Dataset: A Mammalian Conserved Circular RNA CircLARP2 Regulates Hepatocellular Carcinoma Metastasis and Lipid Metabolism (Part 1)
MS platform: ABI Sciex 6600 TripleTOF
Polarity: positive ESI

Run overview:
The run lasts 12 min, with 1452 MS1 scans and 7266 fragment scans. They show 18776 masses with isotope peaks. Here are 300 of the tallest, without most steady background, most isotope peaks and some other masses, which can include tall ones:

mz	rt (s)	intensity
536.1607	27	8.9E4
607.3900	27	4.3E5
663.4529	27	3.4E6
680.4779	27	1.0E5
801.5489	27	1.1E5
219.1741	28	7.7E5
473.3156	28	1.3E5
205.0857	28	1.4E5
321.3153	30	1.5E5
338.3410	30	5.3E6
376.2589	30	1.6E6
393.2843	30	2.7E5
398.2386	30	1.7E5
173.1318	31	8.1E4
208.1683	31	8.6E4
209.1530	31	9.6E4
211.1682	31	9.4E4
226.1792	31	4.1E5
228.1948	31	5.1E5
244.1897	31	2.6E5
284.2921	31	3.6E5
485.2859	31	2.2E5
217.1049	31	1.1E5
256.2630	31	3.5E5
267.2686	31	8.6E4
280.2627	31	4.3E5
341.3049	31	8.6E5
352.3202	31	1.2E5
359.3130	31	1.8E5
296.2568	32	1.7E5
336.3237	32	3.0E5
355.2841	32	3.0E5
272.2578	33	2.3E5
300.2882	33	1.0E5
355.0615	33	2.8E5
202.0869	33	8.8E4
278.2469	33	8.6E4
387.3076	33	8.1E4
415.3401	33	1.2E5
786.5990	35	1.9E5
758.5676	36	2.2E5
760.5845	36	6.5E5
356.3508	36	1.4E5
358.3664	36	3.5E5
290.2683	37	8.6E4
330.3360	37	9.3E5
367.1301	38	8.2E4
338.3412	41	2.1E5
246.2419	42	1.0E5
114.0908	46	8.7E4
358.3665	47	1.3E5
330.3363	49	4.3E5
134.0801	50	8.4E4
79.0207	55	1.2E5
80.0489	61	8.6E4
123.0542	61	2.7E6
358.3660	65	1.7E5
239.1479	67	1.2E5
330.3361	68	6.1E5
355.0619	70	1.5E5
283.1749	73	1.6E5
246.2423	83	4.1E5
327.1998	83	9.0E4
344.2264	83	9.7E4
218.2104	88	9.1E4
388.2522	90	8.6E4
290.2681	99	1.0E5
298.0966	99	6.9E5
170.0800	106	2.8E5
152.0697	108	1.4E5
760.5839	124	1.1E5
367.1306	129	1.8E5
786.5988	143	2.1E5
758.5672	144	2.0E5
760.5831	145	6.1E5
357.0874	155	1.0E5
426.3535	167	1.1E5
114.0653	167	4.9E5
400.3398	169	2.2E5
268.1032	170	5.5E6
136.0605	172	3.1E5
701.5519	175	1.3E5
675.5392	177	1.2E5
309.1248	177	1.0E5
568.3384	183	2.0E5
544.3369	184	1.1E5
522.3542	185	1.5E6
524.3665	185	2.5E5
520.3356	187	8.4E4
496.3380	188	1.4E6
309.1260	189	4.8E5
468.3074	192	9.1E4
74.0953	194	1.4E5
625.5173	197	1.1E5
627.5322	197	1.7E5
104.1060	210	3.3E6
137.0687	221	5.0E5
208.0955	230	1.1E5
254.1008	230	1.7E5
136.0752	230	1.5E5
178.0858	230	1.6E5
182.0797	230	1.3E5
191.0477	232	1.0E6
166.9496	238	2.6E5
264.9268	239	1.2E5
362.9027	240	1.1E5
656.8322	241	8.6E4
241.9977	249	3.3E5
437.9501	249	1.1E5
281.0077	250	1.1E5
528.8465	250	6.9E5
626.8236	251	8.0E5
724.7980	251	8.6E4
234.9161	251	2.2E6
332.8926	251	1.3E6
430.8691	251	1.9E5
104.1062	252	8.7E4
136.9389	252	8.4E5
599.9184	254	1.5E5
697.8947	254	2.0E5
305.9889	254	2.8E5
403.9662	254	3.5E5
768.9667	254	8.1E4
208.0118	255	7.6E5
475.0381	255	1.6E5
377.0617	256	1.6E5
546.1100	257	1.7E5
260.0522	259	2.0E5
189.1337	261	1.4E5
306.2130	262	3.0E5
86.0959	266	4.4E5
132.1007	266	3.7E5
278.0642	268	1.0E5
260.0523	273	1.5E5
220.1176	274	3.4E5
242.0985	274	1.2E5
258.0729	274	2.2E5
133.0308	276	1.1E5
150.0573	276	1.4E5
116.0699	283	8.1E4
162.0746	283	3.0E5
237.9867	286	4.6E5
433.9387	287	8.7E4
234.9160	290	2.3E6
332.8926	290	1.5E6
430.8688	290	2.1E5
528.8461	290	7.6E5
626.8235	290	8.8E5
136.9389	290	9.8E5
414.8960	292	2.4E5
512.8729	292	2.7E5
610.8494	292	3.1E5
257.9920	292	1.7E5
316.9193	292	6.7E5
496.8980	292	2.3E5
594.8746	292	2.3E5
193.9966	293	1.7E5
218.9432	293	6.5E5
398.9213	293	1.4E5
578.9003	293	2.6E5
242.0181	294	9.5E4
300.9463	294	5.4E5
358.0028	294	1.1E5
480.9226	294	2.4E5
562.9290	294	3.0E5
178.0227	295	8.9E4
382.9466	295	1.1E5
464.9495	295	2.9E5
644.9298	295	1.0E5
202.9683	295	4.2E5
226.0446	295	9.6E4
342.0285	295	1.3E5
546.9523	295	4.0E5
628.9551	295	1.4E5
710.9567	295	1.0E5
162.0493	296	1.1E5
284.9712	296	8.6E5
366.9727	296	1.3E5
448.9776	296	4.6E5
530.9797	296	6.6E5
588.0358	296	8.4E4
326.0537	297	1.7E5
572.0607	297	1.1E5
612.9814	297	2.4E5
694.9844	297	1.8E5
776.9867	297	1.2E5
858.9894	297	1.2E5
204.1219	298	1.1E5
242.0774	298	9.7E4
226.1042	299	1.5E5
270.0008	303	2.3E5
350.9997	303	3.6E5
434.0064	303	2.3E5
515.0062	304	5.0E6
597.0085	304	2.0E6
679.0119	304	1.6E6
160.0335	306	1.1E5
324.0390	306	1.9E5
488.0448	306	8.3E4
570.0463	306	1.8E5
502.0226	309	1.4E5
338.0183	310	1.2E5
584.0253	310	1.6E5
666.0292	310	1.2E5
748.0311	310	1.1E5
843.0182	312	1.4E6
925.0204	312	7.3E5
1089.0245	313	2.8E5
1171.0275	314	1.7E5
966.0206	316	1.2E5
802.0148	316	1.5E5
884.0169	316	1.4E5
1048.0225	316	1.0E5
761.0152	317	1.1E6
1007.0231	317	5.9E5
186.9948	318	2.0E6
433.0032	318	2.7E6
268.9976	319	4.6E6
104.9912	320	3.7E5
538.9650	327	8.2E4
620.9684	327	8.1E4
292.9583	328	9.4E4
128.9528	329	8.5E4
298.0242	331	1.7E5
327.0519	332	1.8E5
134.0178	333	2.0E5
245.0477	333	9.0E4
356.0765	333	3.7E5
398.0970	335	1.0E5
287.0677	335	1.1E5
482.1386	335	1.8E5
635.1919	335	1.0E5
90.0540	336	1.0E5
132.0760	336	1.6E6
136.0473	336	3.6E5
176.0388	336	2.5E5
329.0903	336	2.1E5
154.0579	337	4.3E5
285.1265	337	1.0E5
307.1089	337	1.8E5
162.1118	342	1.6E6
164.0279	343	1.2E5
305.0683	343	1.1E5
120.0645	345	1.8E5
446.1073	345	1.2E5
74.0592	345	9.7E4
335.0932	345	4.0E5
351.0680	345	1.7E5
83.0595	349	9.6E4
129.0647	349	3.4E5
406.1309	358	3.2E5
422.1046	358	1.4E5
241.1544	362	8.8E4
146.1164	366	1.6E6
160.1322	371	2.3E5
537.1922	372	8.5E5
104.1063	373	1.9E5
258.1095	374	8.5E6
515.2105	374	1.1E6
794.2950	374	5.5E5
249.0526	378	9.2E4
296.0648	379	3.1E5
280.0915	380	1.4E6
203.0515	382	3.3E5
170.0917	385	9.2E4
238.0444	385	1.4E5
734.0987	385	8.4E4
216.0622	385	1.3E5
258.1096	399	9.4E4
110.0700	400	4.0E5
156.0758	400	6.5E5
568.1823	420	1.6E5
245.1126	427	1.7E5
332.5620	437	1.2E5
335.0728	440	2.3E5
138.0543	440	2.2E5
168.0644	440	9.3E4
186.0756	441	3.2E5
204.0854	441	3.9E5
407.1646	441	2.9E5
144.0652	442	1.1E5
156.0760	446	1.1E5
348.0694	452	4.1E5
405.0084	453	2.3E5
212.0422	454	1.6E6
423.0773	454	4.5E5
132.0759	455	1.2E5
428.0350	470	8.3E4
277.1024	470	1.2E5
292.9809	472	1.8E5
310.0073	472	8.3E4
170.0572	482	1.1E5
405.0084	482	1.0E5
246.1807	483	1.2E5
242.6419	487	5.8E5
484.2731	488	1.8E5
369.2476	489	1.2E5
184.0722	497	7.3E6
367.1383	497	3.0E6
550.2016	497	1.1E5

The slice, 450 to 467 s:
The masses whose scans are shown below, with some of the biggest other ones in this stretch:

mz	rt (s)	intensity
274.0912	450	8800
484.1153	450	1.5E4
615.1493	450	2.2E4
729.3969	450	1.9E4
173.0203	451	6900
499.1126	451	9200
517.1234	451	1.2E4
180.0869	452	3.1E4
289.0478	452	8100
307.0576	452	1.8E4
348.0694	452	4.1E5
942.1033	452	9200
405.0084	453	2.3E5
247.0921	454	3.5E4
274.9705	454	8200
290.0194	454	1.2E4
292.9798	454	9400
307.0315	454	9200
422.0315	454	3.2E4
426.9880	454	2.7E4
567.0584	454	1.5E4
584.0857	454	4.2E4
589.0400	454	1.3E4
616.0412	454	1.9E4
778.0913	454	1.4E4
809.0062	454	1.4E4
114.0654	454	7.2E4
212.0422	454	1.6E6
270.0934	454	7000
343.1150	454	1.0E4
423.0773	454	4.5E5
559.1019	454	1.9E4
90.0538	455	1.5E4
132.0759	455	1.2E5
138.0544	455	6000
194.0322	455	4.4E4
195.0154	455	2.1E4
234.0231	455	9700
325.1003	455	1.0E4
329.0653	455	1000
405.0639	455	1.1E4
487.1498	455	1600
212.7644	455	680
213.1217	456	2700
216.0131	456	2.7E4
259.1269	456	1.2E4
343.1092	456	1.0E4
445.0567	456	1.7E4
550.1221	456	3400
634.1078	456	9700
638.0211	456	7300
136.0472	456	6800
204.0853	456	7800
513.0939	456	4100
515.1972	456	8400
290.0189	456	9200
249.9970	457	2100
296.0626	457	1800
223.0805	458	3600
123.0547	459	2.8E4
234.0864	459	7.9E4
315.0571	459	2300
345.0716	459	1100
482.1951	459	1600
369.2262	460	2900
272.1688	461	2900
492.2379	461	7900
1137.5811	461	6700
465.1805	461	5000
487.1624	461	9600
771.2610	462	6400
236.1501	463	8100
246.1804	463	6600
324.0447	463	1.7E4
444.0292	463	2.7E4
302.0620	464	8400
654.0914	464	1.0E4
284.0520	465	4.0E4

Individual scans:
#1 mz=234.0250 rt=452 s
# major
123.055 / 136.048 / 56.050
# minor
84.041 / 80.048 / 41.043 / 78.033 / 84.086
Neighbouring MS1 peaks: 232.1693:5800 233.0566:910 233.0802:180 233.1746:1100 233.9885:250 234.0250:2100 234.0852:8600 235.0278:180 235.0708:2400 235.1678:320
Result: [M+Na]+ of C4H10N3O5P, probably Phosphocreatine, CN(CC(=O)O)C(=N)NP(=O)(O)O. Estimated probability 0.74. Likely class: Carboxylic acids and derivatives. This ion alone may not settle the call. The spectrum may be mixed.
Fragment ions: 56.050: C3H6N+; 80.048: C3H7NNa+; 84.041: C2H7NNaO+; 136.048: C4H7N3NaO+

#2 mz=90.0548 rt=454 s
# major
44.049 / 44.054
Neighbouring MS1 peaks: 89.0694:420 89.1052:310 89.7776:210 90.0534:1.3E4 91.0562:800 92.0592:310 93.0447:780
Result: Composition C3H8NO2+; not identified further. Possibly formed in the source. Estimated probability 1.00.
Fragment ions: 44.049: C2H6N+

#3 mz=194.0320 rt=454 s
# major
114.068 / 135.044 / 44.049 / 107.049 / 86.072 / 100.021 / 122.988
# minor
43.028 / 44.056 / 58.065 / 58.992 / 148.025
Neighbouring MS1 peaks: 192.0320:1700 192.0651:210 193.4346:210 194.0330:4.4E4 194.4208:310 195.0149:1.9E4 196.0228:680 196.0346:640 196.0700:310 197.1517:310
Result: Composition C4H9N3O4P+; not identified further. Estimated probability 0.93.
Fragment ions: 44.049: C2H6N+; 58.065: C3H8N+; 86.072: C3H8N3+; 114.068: C4H8N3O+

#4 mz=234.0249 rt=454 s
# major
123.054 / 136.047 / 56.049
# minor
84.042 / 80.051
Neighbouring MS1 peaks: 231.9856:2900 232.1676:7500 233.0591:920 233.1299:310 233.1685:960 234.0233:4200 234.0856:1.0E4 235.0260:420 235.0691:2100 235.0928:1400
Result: [M+Na]+ of C4H10N3O5P, probably Phosphocreatine, CN(CC(=O)O)C(=N)NP(=O)(O)O. Estimated probability 0.74. Likely class: Carboxylic acids and derivatives. This ion alone may not settle the call. The spectrum may be mixed.
Fragment ions: 56.049: C3H6N+; 84.042: C2H7NNaO+; 123.054: C4H8N2NaO+; 136.047: C4H7N3NaO+

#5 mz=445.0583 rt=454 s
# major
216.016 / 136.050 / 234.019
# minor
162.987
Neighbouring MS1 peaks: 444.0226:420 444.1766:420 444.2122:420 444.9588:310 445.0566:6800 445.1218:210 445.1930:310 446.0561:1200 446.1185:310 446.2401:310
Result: Tentative composition C8H20N6NaO10P2+. Estimated probability 0.84. Likely class: Carboxylic acids and derivatives.
Fragment ions: 136.050: C6H6N3O+

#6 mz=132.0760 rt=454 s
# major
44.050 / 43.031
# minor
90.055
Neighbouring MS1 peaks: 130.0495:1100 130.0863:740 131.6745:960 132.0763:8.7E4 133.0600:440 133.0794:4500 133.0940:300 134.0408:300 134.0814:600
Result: [M+H]+ of C4H9N3O2; probably Creatine, CN(CC(=O)O)C(=N)N or a near isomer. Estimated probability 0.74. Likely class: Carboxylic acids and derivatives.
Candidates for C4H9N3O2 [M+H]+, with the chance of each: Creatine, CN(CC(=O)O)C(=N)N, p=45%; none of these, p=55%
Fragment ions: 44.050: C2H6N+; 90.055: C3H8NO2+

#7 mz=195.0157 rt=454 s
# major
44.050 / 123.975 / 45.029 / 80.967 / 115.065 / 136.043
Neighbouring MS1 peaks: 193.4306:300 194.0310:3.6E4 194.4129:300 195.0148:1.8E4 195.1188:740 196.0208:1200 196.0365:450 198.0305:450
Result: Composition C4H8N2O5P+; not identified further. This ion alone may not settle the call. Some main peaks are unassigned, so the spectrum may be mixed.

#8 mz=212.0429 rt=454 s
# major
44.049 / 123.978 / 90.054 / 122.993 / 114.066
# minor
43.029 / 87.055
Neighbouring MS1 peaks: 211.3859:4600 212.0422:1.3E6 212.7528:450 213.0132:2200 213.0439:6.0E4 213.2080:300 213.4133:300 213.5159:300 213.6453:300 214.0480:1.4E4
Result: Appears at about the same time as scan 1, and together they fit one molecule, C4H10N3O5P, as [M+Na]+ there and [M+H]+ here. [M+H]+ of Phosphocreatine (C4H10N3O5P); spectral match. P(=O)(O)(O)NC(=N)N(C)CC(=O)O.
Fragment ions: 44.049: C2H6N+; 87.055: C3H7N2O+; 90.054: C3H8NO2+; 114.066: C4H8N3O+; 123.978: CH3NO4P+

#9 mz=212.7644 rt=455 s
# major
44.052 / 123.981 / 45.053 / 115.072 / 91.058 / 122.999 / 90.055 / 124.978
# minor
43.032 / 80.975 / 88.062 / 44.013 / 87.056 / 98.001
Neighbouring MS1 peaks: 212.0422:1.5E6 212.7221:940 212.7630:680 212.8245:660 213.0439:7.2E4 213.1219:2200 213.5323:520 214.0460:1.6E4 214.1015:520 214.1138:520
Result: No annotation. The spectrum may be mixed.

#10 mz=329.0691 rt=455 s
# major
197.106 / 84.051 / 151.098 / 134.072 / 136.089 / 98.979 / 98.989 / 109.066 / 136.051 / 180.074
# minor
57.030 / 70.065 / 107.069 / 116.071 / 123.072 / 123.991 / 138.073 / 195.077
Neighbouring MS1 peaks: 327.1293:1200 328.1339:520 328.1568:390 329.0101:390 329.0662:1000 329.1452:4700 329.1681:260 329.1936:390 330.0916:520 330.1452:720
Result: Low-mass fragments fit 116.071 C5H10NO2+, 109.066 C7H9O+, 107.069 C4H11O3+, 70.065 C4H8N+. The spectrum may be mixed.

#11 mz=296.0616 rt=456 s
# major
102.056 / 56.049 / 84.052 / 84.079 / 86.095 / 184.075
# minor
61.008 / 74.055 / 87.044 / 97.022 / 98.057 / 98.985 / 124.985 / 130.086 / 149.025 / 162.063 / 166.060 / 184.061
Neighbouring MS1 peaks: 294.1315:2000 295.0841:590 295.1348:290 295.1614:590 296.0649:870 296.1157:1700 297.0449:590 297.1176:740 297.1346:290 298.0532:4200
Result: Low-mass fragments fit 102.056 C4H8NO2+, 87.044 C4H7O2+, 86.095 C5H12N+, 84.079 C5H10N+, 56.049 C3H6N+. Possible markers: 84.079 (lysine or pipecolate immonium).

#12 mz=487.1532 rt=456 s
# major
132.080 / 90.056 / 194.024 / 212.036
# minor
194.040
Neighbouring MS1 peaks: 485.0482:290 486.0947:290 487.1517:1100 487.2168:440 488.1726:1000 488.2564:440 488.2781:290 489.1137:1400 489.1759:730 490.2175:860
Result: Composition C18H28N2NaO12+; not identified further. This ion alone may not settle the call. Estimated probability 0.97.
Fragment ions: 90.056: C3H8NO2+; 132.080: C9H10N+

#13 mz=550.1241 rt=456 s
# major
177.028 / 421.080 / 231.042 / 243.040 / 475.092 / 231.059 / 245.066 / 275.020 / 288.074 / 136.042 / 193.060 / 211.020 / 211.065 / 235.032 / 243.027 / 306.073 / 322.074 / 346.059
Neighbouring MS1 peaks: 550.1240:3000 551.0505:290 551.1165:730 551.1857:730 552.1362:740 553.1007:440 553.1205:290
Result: Neutral losses: C2H5NO2 to 475.092, C5H7NO3 to 421.080.

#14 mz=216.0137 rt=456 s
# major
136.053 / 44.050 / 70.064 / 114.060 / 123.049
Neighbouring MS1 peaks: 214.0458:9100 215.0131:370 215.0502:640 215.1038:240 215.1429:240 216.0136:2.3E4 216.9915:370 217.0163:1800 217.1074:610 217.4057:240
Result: Composition C4H8N3NaO4P+; not identified further. This ion alone may not settle the call. Some main peaks are unassigned, so the spectrum may be mixed.

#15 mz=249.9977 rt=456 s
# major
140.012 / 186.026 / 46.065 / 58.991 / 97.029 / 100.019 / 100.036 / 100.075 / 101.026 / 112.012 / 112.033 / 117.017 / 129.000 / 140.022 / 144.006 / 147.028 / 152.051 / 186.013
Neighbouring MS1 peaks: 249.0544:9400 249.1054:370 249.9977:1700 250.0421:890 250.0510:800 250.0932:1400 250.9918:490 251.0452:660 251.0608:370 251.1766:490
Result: Tentative composition C4H10KN3O5P+. This ion alone may not settle the call. The spectrum may be mixed.

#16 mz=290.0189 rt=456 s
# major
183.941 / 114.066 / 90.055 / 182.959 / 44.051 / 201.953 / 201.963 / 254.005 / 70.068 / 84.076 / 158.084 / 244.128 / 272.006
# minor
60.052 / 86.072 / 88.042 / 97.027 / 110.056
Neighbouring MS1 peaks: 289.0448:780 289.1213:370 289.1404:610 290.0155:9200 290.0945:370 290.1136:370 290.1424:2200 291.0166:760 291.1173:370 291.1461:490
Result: Low-mass fragments fit 90.055 C3H8NO2+, 44.051 C2H6N+. Ranked ion formulas (unconfirmed): C6H14NO8P2+ 0.12.

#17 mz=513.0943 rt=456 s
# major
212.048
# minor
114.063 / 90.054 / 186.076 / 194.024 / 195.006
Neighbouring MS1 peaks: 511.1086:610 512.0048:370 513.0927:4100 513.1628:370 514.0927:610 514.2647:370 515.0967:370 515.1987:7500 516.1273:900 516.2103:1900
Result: [M+Na]+ of C14H26N4O11P2; a weak lead is Citicoline, C[N+](C)(C)CCOP(=O)(O)OP(=O)([O-])OCC1OC(n2ccc(N)nc2=O)C(O)C1O or something close to it. What was isolated is the M+2 isotope of that ion. Estimated probability 0.51.

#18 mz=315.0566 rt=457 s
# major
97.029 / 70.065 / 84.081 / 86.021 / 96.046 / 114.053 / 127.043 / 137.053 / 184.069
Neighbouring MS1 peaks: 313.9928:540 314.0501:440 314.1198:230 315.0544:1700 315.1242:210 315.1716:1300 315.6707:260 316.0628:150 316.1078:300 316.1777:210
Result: [M+H]+ of C8H15N2O9P; best candidate, uncertain: Phosphoribosyl-N-formylglycineamide, O=CNCC(=O)NC1OC(COP(=O)(O)O)C(O)C1O. This scan alone may not settle the call. Estimated probability 0.51. The spectrum may be mixed.
Candidates for C8H15N2O9P [M+H]+, with the chance of each: Phosphoribosyl-N-formylglycineamide, O=CNCC(=O)NC1OC(COP(=O)(O)O)C(O)C1O, p=51%; O=CNCC(=O)NC1OCC(O)C(O)C1OP(=O)(O)O, p=4%; NC(=O)CN(C=O)C1OC(CO)C(O)C1OP(=O)(O)O, p=3%; none of these, p=42%
Fragment ions: 70.065: C4H8N+; 84.081: C5H10N+; 96.046: C5H6NO+; 97.029: C5H5O2+

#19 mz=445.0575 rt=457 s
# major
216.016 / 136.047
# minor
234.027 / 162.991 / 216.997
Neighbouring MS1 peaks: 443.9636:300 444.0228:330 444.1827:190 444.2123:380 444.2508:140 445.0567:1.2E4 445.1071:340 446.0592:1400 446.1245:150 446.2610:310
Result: Tentative composition C8H20N6NaO10P2+. Estimated probability 0.84. Likely class: Carboxylic acids and derivatives.

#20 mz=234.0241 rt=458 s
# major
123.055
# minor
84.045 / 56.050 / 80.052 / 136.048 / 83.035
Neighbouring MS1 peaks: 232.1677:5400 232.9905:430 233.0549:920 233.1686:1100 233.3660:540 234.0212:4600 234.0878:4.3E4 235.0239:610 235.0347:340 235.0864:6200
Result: [M+Na]+ of C4H10N3O5P, probably Phosphocreatine, CN(CC(=O)O)C(=N)NP(=O)(O)O. Estimated probability 0.73. Likely class: Carboxylic acids and derivatives. This ion alone may not settle the call. The spectrum may be mixed.
Fragment ions: 56.050: C3H6N+; 84.045: C4H6NO+; 136.048: C4H7N3NaO+

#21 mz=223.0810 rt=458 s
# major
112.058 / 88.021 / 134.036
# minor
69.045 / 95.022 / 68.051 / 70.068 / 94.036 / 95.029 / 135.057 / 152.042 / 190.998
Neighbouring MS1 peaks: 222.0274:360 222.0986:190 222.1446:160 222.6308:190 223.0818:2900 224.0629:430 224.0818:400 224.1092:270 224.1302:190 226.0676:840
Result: Low-mass fragments fit 69.045 C3H5N2+, 68.051 C4H6N+.

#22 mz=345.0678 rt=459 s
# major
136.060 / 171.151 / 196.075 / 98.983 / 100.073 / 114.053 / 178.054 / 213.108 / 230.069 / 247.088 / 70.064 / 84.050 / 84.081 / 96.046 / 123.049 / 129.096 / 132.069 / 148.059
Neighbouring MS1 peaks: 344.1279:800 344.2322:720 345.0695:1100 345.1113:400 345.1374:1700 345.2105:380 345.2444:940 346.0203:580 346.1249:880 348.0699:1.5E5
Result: Low-mass fragments fit 96.046 C5H6NO+, 84.081 C5H10N+, 70.064 C4H8N+. Possible markers: 84.081 (lysine or pipecolate immonium), 70.064 (proline immonium). The spectrum may be mixed.

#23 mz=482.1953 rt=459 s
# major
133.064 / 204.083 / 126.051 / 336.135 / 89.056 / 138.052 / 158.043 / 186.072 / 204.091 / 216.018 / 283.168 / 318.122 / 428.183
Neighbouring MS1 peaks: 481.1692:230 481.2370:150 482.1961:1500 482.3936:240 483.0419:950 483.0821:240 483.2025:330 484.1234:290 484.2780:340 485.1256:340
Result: C18H32N3O12+; most likely C18H31N3O12 as [M+H]+. No structure assigned. Estimated probability 0.92.
Candidates for C18H31N3O12 [M+H]+, with the chance of each: CC(=O)NC1C(NC(=O)CC(N)C(=O)O)OC(COC2OC(C)C(O)C(O)C2O)C(O)C1O, p=33%; CC(=O)NC1C(O)C(O)C(CO)OC1N(C(CC(N)=O)C(=O)O)C1OC(C)C(O)C(O)C1O, p=3%; none of these, p=64%
Fragment ions: 158.043: C6H8NO4+; 186.072: C3H12N3O6+; 428.183: C15H30N3O11+

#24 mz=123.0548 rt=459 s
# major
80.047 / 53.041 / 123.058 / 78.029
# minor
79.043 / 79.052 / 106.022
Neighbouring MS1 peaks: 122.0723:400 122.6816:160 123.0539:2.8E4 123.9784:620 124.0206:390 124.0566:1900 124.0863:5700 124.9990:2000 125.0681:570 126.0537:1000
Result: Composition C6H7N2O+; not identified further. This scan alone may not settle the call. Some main peaks are unassigned, so the spectrum may be mixed.

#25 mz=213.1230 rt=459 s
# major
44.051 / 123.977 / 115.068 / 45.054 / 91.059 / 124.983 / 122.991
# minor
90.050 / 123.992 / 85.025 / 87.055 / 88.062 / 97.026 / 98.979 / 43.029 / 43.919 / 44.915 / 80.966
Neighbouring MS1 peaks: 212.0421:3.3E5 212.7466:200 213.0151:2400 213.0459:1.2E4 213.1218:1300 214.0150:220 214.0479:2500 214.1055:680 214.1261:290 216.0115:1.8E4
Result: Low-mass fragments fit 87.055 C3H7N2O+, 44.051 C2H6N+. The spectrum may be mixed.

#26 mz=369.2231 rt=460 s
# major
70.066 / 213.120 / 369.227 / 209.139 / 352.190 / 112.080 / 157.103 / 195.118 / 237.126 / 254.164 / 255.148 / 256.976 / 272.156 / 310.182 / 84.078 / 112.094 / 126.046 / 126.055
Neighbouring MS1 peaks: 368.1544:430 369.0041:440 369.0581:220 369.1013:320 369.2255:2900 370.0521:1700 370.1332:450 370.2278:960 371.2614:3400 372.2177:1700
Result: Tentative composition C16H29N6O4+. This scan alone may not settle the call. Estimated probability 0.70.
Candidates for C16H28N6O4 [M+H]+, with the chance of each: H-arg-pro-pro-oh sulfate salt, NC(N)=NCCCC(N)C(=O)N1CCCC1C(=O)N1CCCC1C(=O)O, p=31%; none of these, p=69%
Fragment ions: 70.066: C4H8N+; 126.055: C6H8NO2+; 209.139: C10H17N4O+; 369.227: C16H29N6O4+ (precursor)

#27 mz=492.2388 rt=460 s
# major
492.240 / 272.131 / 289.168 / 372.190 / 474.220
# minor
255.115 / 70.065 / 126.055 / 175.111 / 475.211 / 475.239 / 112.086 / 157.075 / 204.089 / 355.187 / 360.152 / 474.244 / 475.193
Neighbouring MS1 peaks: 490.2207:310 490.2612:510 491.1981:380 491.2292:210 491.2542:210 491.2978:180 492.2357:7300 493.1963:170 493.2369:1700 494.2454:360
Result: Neutral losses: NH3 to 475.211. Low-mass fragments fit 70.065 C4H8N+. Possible markers: 70.065 (proline immonium).

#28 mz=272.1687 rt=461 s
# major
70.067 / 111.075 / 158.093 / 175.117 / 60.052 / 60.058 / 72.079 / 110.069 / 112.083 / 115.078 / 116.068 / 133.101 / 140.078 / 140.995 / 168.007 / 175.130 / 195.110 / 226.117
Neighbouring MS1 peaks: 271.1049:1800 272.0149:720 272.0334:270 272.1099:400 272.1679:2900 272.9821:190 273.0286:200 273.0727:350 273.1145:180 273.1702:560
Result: Composition C11H22N5O3+; not identified further. This scan alone may not settle the call.

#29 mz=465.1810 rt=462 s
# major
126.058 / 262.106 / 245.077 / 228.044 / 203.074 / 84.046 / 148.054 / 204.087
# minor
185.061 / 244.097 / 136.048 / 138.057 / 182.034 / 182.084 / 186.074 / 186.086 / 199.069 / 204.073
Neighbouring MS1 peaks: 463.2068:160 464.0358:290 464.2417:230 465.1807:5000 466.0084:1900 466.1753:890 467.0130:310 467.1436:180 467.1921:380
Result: Tentative composition C17H29N4O11+. Estimated probability 0.73.
Candidates for C17H28N4O11 [M+H]+, with the chance of each: CC(=O)NC1C(OCCn2c(=O)n(CCO)c(=O)n(CCO)c2=O)OC(CO)C(O)C1O, p=12%; CC(=O)NC1C(NC(=O)CC(NC(=O)C(N)CCC(=O)O)C(=O)O)OC(CO)C(O)C1O (in silico), p=5%; CC(=O)NC1C(NC(=O)CC(NC(=O)CCC(N)C(=O)O)C(=O)O)OC(CO)C(O)C1O (in silico), p=3%; none of these, p=80%
Fragment ions: 186.086: C7H12N3O3+; 204.087: C8H14NO5+; 244.097: C14H14NO3+; 245.077: C9H13N2O6+; 262.106: C14H16NO4+

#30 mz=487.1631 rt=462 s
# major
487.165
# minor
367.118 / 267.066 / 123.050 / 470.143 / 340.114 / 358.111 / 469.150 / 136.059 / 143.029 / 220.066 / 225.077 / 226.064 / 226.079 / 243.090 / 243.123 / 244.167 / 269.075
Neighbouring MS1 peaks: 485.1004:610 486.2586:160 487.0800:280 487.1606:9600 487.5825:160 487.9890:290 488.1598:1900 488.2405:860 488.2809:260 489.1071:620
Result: Tentative composition C17H28N4NaO11+. This ion alone may not settle the call. Estimated probability 0.72.
Fragment ions: 136.059: C4H10NO4+; 226.079: C7H13N3NaO4+; 367.118: C12H24NaO11+; 469.150: C17H26N4NaO10+; 487.165: C17H28N4NaO11+ (precursor)

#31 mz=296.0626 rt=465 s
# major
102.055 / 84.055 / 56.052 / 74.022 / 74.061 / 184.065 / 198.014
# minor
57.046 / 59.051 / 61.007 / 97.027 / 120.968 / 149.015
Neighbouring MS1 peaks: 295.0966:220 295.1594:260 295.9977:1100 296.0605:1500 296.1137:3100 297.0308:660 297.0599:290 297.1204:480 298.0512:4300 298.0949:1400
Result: Low-mass fragments fit 102.055 C4H8NO2+, 74.061 C3H8NO+, 74.022 C2H4NO2+, 57.046 C2H5N2+. The spectrum may be mixed.

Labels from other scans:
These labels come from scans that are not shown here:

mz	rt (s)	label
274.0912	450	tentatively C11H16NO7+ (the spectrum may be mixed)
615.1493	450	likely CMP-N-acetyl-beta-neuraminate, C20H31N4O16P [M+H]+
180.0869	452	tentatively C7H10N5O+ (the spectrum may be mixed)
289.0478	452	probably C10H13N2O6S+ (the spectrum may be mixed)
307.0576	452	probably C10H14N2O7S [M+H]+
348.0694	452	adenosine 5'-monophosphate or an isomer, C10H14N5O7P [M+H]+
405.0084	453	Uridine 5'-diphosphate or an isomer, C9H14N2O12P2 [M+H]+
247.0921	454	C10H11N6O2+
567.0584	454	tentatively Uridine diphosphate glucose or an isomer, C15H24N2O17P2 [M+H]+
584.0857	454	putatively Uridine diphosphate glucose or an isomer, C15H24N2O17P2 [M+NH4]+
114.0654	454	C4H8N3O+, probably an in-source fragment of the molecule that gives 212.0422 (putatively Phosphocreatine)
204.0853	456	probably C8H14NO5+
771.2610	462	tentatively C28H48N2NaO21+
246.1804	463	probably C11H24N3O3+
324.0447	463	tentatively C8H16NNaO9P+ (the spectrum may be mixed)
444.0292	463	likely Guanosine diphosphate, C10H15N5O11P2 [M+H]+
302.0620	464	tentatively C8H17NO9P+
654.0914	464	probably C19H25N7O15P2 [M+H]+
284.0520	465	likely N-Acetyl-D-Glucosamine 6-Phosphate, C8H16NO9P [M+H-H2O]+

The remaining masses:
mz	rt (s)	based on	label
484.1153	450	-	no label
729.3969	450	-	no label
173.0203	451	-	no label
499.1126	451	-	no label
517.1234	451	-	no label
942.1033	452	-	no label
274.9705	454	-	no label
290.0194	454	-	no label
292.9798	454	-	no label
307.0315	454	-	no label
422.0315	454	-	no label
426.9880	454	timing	probably [M+Na]+ of the molecule that gives 405.0084 (Uridine 5'-diphosphate or an isomer)
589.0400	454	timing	probably [M+Na]+ of the molecule that gives 584.0857 (putatively Uridine diphosphate glucose or an isomer)
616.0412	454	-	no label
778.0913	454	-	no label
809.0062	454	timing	probably [2M+H]+ of the molecule that gives 405.0084 (Uridine 5'-diphosphate or an isomer)
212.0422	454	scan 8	putatively Phosphocreatine, C4H10N3O5P [M+H]+
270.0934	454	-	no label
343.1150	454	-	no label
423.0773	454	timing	probably [2M+H]+ of the molecule that gives 212.0422 (putatively Phosphocreatine)
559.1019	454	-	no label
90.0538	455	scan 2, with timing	C3H8NO2+, probably an in-source fragment of the molecule that gives 212.0422 (putatively Phosphocreatine)
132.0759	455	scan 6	likely Creatine or an isomer, C4H9N3O2 [M+H]+
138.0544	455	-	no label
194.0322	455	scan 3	C4H9N3O4P+
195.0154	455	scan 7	probably C4H8N2O5P+ (the spectrum may be mixed)
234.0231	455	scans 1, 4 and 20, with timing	probably [M+Na]+ of the molecule that gives 212.0422 (putatively Phosphocreatine)
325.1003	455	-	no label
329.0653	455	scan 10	no label
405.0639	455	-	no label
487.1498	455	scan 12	probably C18H28N2NaO12+
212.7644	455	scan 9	no label
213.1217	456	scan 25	no label
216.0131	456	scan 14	probably C4H8N3NaO4P+ (the spectrum may be mixed)
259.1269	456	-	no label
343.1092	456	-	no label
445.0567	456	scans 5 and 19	tentatively C8H20N6NaO10P2+
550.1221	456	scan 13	no label
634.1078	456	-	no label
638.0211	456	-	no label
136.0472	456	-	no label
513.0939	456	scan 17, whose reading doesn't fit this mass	no label
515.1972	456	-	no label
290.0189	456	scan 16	no label
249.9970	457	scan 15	tentatively C4H10KN3O5P+ (the spectrum may be mixed)
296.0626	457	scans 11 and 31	no label
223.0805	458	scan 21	no label
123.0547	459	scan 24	probably C6H7N2O+ (the spectrum may be mixed)
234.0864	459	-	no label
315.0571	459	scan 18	tentatively Phosphoribosyl-N-formylglycineamide, C8H15N2O9P [M+H]+ (the spectrum may be mixed)
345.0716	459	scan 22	no label
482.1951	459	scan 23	probably C18H31N3O12 [M+H]+
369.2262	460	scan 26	tentatively C16H29N6O4+
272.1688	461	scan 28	probably C11H22N5O3+
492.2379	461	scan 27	no label
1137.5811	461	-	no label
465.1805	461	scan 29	tentatively C17H29N4O11+
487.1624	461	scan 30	tentatively C17H28N4NaO11+
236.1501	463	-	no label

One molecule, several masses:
- At 453 s, 3 masses probably come from one molecule, Uridine 5'-diphosphate or an isomer (C9H14N2O12P2): 405.0084 [M+H]+, 426.9880 [M+Na]+ and 809.0062 [2M+H]+.
- At 454 s, 2 masses probably come from one molecule, putatively Uridine diphosphate glucose or an isomer (C15H24N2O17P2): 584.0857 [M+NH4]+ and 589.0400 [M+Na]+.
- At 454 s, 5 masses probably come from one molecule, putatively Phosphocreatine (C4H10N3O5P): 212.0422 [M+H]+, 234.0231 [M+Na]+, 423.0773 [2M+H]+, 90.0538 fragment and 114.0654 fragment.